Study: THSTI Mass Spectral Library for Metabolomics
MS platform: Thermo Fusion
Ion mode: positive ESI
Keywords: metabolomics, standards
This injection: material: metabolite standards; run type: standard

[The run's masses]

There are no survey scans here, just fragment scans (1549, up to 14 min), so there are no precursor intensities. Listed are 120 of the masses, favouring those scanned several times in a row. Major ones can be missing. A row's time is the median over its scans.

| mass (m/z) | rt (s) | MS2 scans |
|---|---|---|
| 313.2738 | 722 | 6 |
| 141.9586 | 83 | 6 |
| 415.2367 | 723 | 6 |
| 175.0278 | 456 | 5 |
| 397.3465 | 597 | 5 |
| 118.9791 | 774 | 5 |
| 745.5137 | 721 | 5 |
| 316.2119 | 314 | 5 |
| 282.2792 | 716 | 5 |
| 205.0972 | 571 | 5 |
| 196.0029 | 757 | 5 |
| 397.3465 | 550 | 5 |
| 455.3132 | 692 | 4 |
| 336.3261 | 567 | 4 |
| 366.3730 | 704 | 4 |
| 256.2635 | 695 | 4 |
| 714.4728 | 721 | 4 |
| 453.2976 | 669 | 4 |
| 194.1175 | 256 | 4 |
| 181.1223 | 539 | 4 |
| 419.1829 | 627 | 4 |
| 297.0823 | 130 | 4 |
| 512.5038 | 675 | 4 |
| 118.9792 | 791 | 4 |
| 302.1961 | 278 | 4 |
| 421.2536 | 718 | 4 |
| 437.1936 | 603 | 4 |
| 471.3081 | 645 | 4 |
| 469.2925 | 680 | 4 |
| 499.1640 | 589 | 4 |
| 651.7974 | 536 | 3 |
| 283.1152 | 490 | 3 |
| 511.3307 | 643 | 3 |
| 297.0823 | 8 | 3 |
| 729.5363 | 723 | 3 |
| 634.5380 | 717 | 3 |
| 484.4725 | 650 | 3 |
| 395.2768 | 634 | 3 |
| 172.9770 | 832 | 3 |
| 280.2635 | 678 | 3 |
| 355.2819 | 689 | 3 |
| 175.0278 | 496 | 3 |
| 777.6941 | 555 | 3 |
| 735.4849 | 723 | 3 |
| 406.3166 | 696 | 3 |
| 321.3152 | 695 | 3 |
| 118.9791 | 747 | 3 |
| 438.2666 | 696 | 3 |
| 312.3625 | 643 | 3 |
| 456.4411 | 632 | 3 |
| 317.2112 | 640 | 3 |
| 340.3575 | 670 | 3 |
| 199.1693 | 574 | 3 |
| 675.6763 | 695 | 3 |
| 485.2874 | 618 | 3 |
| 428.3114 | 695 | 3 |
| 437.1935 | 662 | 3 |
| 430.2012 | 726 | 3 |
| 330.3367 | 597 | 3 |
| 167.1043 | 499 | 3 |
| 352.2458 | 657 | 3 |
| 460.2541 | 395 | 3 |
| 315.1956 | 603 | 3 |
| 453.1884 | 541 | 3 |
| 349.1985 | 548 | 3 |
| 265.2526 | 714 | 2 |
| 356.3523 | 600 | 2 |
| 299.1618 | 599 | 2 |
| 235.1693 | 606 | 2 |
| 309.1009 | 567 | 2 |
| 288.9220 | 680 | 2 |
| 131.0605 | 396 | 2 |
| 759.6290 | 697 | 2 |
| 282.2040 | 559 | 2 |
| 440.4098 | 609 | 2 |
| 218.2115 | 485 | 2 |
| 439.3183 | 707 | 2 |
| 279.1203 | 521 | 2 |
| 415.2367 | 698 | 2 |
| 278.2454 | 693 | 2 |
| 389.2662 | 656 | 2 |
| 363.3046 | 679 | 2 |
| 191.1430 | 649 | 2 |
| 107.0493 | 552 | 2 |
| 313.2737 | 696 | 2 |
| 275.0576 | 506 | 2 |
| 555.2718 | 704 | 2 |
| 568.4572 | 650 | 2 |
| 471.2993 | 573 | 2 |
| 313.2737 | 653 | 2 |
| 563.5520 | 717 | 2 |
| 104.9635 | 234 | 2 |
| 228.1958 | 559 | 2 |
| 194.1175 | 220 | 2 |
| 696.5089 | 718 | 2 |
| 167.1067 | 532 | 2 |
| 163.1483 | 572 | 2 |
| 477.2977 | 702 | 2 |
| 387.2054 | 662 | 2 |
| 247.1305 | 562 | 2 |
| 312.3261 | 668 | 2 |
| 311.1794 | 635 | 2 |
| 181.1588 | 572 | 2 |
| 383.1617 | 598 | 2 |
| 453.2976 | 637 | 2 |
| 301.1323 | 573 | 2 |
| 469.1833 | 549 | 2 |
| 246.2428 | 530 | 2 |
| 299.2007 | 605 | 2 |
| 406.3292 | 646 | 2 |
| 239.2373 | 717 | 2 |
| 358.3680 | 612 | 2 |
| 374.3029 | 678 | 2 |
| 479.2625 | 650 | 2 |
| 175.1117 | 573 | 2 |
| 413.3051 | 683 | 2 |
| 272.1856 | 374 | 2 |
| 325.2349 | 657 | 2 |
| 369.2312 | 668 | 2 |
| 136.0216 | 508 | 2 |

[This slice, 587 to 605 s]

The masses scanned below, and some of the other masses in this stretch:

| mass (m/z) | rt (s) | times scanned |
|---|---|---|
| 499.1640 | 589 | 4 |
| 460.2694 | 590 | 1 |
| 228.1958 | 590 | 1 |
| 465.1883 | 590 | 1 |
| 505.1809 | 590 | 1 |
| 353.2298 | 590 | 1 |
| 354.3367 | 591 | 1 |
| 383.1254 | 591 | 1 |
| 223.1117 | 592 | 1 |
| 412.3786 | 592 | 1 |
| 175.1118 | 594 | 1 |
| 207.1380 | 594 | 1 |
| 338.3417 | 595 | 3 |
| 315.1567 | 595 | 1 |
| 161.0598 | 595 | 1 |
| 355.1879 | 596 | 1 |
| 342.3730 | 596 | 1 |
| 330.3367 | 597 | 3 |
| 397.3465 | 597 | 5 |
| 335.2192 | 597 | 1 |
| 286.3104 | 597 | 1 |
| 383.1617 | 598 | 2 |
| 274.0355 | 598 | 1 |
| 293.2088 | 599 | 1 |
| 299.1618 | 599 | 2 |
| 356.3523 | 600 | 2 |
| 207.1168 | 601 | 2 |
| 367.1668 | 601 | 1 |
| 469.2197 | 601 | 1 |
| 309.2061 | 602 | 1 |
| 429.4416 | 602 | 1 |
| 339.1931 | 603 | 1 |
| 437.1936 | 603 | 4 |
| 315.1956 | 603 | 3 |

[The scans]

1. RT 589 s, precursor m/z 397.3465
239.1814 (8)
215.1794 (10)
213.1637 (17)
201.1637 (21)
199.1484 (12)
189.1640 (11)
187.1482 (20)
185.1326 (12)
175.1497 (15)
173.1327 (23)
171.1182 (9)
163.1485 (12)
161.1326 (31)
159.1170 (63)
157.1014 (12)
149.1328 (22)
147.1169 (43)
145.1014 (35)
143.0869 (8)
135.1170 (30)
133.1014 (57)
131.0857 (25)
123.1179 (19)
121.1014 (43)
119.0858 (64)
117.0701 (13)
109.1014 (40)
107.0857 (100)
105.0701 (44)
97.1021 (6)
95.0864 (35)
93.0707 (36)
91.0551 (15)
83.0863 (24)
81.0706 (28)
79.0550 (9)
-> Composition C28H45O+; not identified further. Estimated probability 1.00. Class: Steroids and steroid derivatives.
Assigned peaks: 79.0550 C6H7+; 81.0706 C6H9+; 83.0863 C6H11+; 91.0551 C7H7+; 93.0707 C7H9+; 95.0864 C7H11+; 97.1021 C7H13+; 105.0701 C8H9+; 107.0857 C8H11+; 109.1014 C8H13+; 117.0701 C9H9+; 119.0858 C9H11+; 121.1014 C9H13+; 123.1179 C9H15+; 131.0857 C10H11+; 133.1014 C10H13+; 135.1170 C10H15+; 143.0869 C11H11+; 145.1014 C11H13+; 147.1169 C11H15+; 149.1328 C11H17+; 157.1014 C12H13+; 159.1170 C12H15+; 161.1326 C12H17+; 163.1485 C12H19+; 171.1182 C13H15+; 173.1327 C13H17+; 185.1326 C14H17+; 187.1482 C14H19+; 189.1640 C14H21+; 199.1484 C15H19+; 201.1637 C15H21+; 213.1637 C16H21+; 215.1794 C16H23+
Possible structures for C28H44O [M+H]+ (probability): Vitamin D2, C=C1CCC(O)CC1=CC=C1CCCC2(C)C1CCC2C(C)C=CC(C)C(C)C 8%; C=C(C)C(C)C=CC(C)C1CCC2C3=CCC4CC(O)CCC4(C)C3CCC21C (in silico) 3%; not listed 89%

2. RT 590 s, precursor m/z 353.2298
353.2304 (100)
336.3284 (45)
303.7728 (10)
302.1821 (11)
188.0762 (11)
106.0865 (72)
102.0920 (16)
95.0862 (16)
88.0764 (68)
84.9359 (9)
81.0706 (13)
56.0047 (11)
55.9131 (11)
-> By mass alone: 106.0865 C4H12NO2+, 102.0920 C5H12NO+, 95.0862 C7H11+.

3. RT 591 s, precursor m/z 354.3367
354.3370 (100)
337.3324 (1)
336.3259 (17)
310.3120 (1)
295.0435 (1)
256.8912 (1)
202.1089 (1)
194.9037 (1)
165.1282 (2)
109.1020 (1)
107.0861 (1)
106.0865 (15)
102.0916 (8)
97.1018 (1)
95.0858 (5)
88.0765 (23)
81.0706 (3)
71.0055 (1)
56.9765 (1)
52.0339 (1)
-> Composition C22H44NO2+; not identified further. Estimated probability 1.00.
Assigned peaks: 81.0706 C6H9+; 88.0765 C4H10NO+; 95.0858 C7H11+; 102.0916 C5H12NO+; 106.0865 C4H12NO2+; 109.1020 C8H13+; 165.1282 C11H17O+; 310.3120 C20H40NO+; 336.3259 C22H42NO+; 354.3370 precursor
Possible structures for C22H43NO2 [M+H]+ (probability): CCCCCC=CCC=CCCCCCCCCN(CCO)CCO 24%; not listed 76%

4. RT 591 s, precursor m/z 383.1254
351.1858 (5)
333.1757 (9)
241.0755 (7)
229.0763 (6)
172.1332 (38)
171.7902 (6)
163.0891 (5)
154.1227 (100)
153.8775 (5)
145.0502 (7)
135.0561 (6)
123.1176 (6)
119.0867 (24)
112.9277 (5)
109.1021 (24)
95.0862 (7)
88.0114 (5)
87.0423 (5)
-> By mass alone: 172.1332 C9H18NO2+, 154.1227 C9H16NO+, 145.0502 C6H9O4+, 95.0862 C7H11+.

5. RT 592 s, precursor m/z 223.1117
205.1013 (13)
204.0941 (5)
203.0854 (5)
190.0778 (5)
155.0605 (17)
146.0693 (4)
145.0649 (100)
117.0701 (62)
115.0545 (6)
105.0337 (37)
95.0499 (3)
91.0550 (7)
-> Ion C16H15O+, likely [M+H]+ of C16H14O; structure open. Estimated probability 0.88.
Assigned peaks: 91.0550 C7H7+; 105.0337 C7H5O+; 115.0545 C9H7+; 117.0701 C9H9+; 145.0649 C10H9O+; 205.1013 C16H13+
Possible structures for C16H14O [M+H]+ (probability): Dypnone, CC(=CC(=O)c1ccccc1)c1ccccc1 27%; 2-methyl-1,3-diphenylprop-2-en-1-one, CC(=Cc1ccccc1)C(=O)c1ccccc1 4%; not listed 69%

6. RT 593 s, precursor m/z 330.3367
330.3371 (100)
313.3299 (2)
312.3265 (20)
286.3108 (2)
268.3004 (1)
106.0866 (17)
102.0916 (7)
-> Composition C20H44NO2+; not identified further. Estimated probability 1.00. Class: Fatty Acyls.
Assigned peaks: 286.3108 C18H40NO+; 312.3265 C20H42NO+; 330.3371 precursor

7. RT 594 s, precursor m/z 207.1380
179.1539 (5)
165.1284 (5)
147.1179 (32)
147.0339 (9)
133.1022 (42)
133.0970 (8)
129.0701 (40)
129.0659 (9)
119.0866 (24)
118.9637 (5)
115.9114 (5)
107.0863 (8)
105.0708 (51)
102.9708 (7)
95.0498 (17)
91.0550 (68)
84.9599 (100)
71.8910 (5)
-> Ion C13H19O2+, likely [M+H]+ of C13H18O2; structure open. Estimated probability 0.86.
Assigned peaks: 91.0550 C7H7+; 95.0498 C6H7O+; 105.0708 C8H9+; 107.0863 C8H11+; 119.0866 C9H11+; 129.0701 C10H9+; 133.1022 C10H13+; 147.1179 C11H15+; 165.1284 C11H17O+

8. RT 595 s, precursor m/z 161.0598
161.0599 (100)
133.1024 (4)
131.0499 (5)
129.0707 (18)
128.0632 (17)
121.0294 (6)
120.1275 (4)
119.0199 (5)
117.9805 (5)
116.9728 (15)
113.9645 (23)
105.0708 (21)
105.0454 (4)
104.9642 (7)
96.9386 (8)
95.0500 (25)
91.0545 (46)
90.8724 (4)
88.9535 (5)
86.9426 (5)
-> Composition C10H9O2+; not identified further. Estimated probability 1.00.
Assigned peaks: 91.0545 C7H7+; 95.0500 C6H7O+; 105.0708 C8H9+; 121.0294 C7H5O2+; 131.0499 C9H7O+; 161.0599 precursor

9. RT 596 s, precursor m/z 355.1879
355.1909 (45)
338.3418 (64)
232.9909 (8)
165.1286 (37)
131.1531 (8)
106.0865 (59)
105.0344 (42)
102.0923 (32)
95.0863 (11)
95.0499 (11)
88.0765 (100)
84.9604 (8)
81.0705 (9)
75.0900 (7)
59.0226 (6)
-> Tentative composition C20H28NaO4+. This ion alone may not settle the call.

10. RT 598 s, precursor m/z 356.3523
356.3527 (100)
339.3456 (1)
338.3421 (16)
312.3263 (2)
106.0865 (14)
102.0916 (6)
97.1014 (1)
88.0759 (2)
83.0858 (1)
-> Composition C22H46NO2+; not identified further. Estimated probability 1.00.
Assigned peaks: 83.0858 C6H11+; 88.0759 C4H10NO+; 97.1014 C7H13+; 102.0916 C5H12NO+; 106.0865 C4H12NO2+; 312.3263 C20H42NO+; 338.3421 C22H44NO+; 356.3527 precursor
Possible structures (probability): n-oleyldiethanolamine, CCCCCCCCC=CCCCCCCCCN(CCO)CCO as [M+H]+ 49%; 16-cyclohexylhexadecanoic acid, O=C(O)CCCCCCCCCCCCCCCC1CCCCC1 as [M+NH4]+ 14%; not listed 37%

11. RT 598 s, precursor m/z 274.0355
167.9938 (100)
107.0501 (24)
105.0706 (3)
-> Ion C14H12NOS2+, likely [M+H]+ of C14H11NOS2; structure open. Estimated probability 0.81.
Assigned peaks: 107.0501 C7H7O+; 167.9938 C7H6NS2+

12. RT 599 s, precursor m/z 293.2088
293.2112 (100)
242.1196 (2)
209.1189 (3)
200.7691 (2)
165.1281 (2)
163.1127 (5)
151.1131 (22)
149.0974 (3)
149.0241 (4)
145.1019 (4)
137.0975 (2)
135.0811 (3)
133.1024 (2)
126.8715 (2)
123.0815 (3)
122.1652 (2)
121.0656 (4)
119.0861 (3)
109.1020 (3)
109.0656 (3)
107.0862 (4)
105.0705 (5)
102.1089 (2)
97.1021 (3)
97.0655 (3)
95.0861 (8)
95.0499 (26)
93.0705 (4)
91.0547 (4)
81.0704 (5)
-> By mass alone: 97.0655 C6H9O+, 95.0861 C7H11+, 93.0705 C7H9+, 91.0547 C7H7+, 81.0704 C6H9+.

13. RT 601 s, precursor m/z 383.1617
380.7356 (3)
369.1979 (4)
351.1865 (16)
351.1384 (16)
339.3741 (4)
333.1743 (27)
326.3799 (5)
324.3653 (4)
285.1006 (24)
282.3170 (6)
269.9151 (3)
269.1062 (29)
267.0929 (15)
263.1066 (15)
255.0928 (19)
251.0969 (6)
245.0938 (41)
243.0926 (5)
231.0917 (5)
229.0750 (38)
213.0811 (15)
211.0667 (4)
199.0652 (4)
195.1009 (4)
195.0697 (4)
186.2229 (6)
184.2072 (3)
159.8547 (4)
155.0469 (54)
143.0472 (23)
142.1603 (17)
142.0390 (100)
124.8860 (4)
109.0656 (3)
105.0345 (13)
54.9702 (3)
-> Ion C24H24NaO3+, likely [M+Na]+ of C24H24O3; structure open. This scan alone may not settle the call. Estimated probability 0.89.
Assigned peaks: 105.0345 C7H5O+; 142.0390 C8H7NaO+•; 143.0472 C8H8NaO+; 155.0469 C9H8NaO+; 245.0938 C16H14NaO+; 263.1066 C18H15O2+

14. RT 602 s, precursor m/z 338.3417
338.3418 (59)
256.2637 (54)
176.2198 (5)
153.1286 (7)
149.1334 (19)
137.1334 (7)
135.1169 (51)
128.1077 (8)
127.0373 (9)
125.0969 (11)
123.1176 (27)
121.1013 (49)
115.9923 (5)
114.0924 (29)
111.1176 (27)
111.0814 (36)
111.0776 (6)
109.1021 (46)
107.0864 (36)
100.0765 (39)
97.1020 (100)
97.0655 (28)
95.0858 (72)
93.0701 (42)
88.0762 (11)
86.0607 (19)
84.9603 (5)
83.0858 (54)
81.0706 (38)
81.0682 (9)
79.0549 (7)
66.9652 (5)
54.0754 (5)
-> Ion C22H44NO+, likely [M+H]+ of C22H43NO; structure open. Estimated probability 0.91. Class: Fatty Acyls.
Assigned peaks: 79.0549 C6H7+; 81.0706 C6H9+; 83.0858 C6H11+; 86.0607 C4H8NO+; 88.0762 C4H10NO+; 93.0701 C7H9+; 95.0858 C7H11+; 97.0655 C6H9O+; 97.1020 C7H13+; 100.0765 C5H10NO+; 107.0864 C8H11+; 109.1021 C8H13+; 111.0814 C7H11O+; 111.1176 C8H15+; 114.0924 C6H12NO+; 121.1013 C9H13+; 123.1176 C9H15+; 125.0969 C8H13O+; 128.1077 C7H14NO+; 135.1169 C10H15+; 137.1334 C10H17+; 149.1334 C11H17+; 153.1286 C10H17O+; 256.2637 C16H34NO+; 338.3418 precursor

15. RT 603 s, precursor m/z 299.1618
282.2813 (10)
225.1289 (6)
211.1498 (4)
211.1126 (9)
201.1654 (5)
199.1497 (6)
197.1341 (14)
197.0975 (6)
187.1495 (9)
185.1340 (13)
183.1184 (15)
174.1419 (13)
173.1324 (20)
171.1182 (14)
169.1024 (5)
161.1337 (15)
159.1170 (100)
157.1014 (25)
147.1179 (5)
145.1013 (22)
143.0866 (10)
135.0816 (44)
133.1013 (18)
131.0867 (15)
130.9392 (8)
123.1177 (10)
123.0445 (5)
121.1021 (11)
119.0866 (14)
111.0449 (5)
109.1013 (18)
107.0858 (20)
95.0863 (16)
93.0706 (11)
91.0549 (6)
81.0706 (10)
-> Composition C17H24NaO3+; not identified further. This ion alone may not settle the call. Estimated probability 0.98.
Assigned peaks: 81.0706 C6H9+; 91.0549 C7H7+; 93.0706 C7H9+; 95.0863 C7H11+; 107.0858 C8H11+; 109.1013 C8H13+; 111.0449 C6H7O2+; 119.0866 C9H11+; 121.1021 C9H13+; 123.0445 C7H7O2+; 123.1177 C9H15+; 131.0867 C10H11+; 133.1013 C10H13+; 135.0816 C9H11O+; 143.0866 C11H11+; 145.1013 C11H13+; 147.1179 C11H15+; 157.1014 C12H13+; 159.1170 C12H15+; 161.1337 C12H17+; 169.1024 C13H13+; 171.1182 C13H15+; 173.1324 C13H17+; 187.1495 C14H19+; 197.0975 C14H13O+; 211.1126 C15H15O+; 225.1289 C16H17O+

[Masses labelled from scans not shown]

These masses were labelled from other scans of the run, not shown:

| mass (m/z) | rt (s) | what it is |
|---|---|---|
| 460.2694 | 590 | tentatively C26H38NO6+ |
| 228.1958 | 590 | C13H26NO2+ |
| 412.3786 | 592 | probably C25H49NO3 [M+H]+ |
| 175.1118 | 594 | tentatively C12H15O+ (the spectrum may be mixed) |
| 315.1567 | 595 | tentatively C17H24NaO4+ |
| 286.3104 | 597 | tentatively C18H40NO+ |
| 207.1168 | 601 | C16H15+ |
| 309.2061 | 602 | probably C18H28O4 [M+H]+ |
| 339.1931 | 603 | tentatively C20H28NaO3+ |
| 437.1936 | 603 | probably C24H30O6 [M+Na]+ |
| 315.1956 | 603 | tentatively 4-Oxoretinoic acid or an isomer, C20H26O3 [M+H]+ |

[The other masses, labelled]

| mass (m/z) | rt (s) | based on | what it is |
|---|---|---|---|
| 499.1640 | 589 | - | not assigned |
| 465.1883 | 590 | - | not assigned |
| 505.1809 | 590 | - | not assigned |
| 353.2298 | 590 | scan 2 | not assigned |
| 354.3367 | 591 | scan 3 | C22H44NO2+ |
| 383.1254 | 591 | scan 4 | not assigned |
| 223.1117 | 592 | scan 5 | probably C16H14O [M+H]+ |
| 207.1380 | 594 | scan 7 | probably C13H18O2 [M+H]+ |
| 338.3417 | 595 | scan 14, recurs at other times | probably C22H43NO [M+H]+ (perhaps background, or a peak's tail) |
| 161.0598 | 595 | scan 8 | C10H9O2+ |
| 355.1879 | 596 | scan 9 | tentatively C20H28NaO4+ |
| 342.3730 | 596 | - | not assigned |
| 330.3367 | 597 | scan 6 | C20H44NO2+ |
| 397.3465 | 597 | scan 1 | C28H45O+ |
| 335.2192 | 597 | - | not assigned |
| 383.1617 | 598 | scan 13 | probably C24H24O3 [M+Na]+ |
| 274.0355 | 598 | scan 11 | probably C14H11NOS2 [M+H]+ |
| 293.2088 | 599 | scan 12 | not assigned |
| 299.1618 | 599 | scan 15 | probably C17H24NaO3+ |
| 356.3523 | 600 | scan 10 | C22H46NO2+ |
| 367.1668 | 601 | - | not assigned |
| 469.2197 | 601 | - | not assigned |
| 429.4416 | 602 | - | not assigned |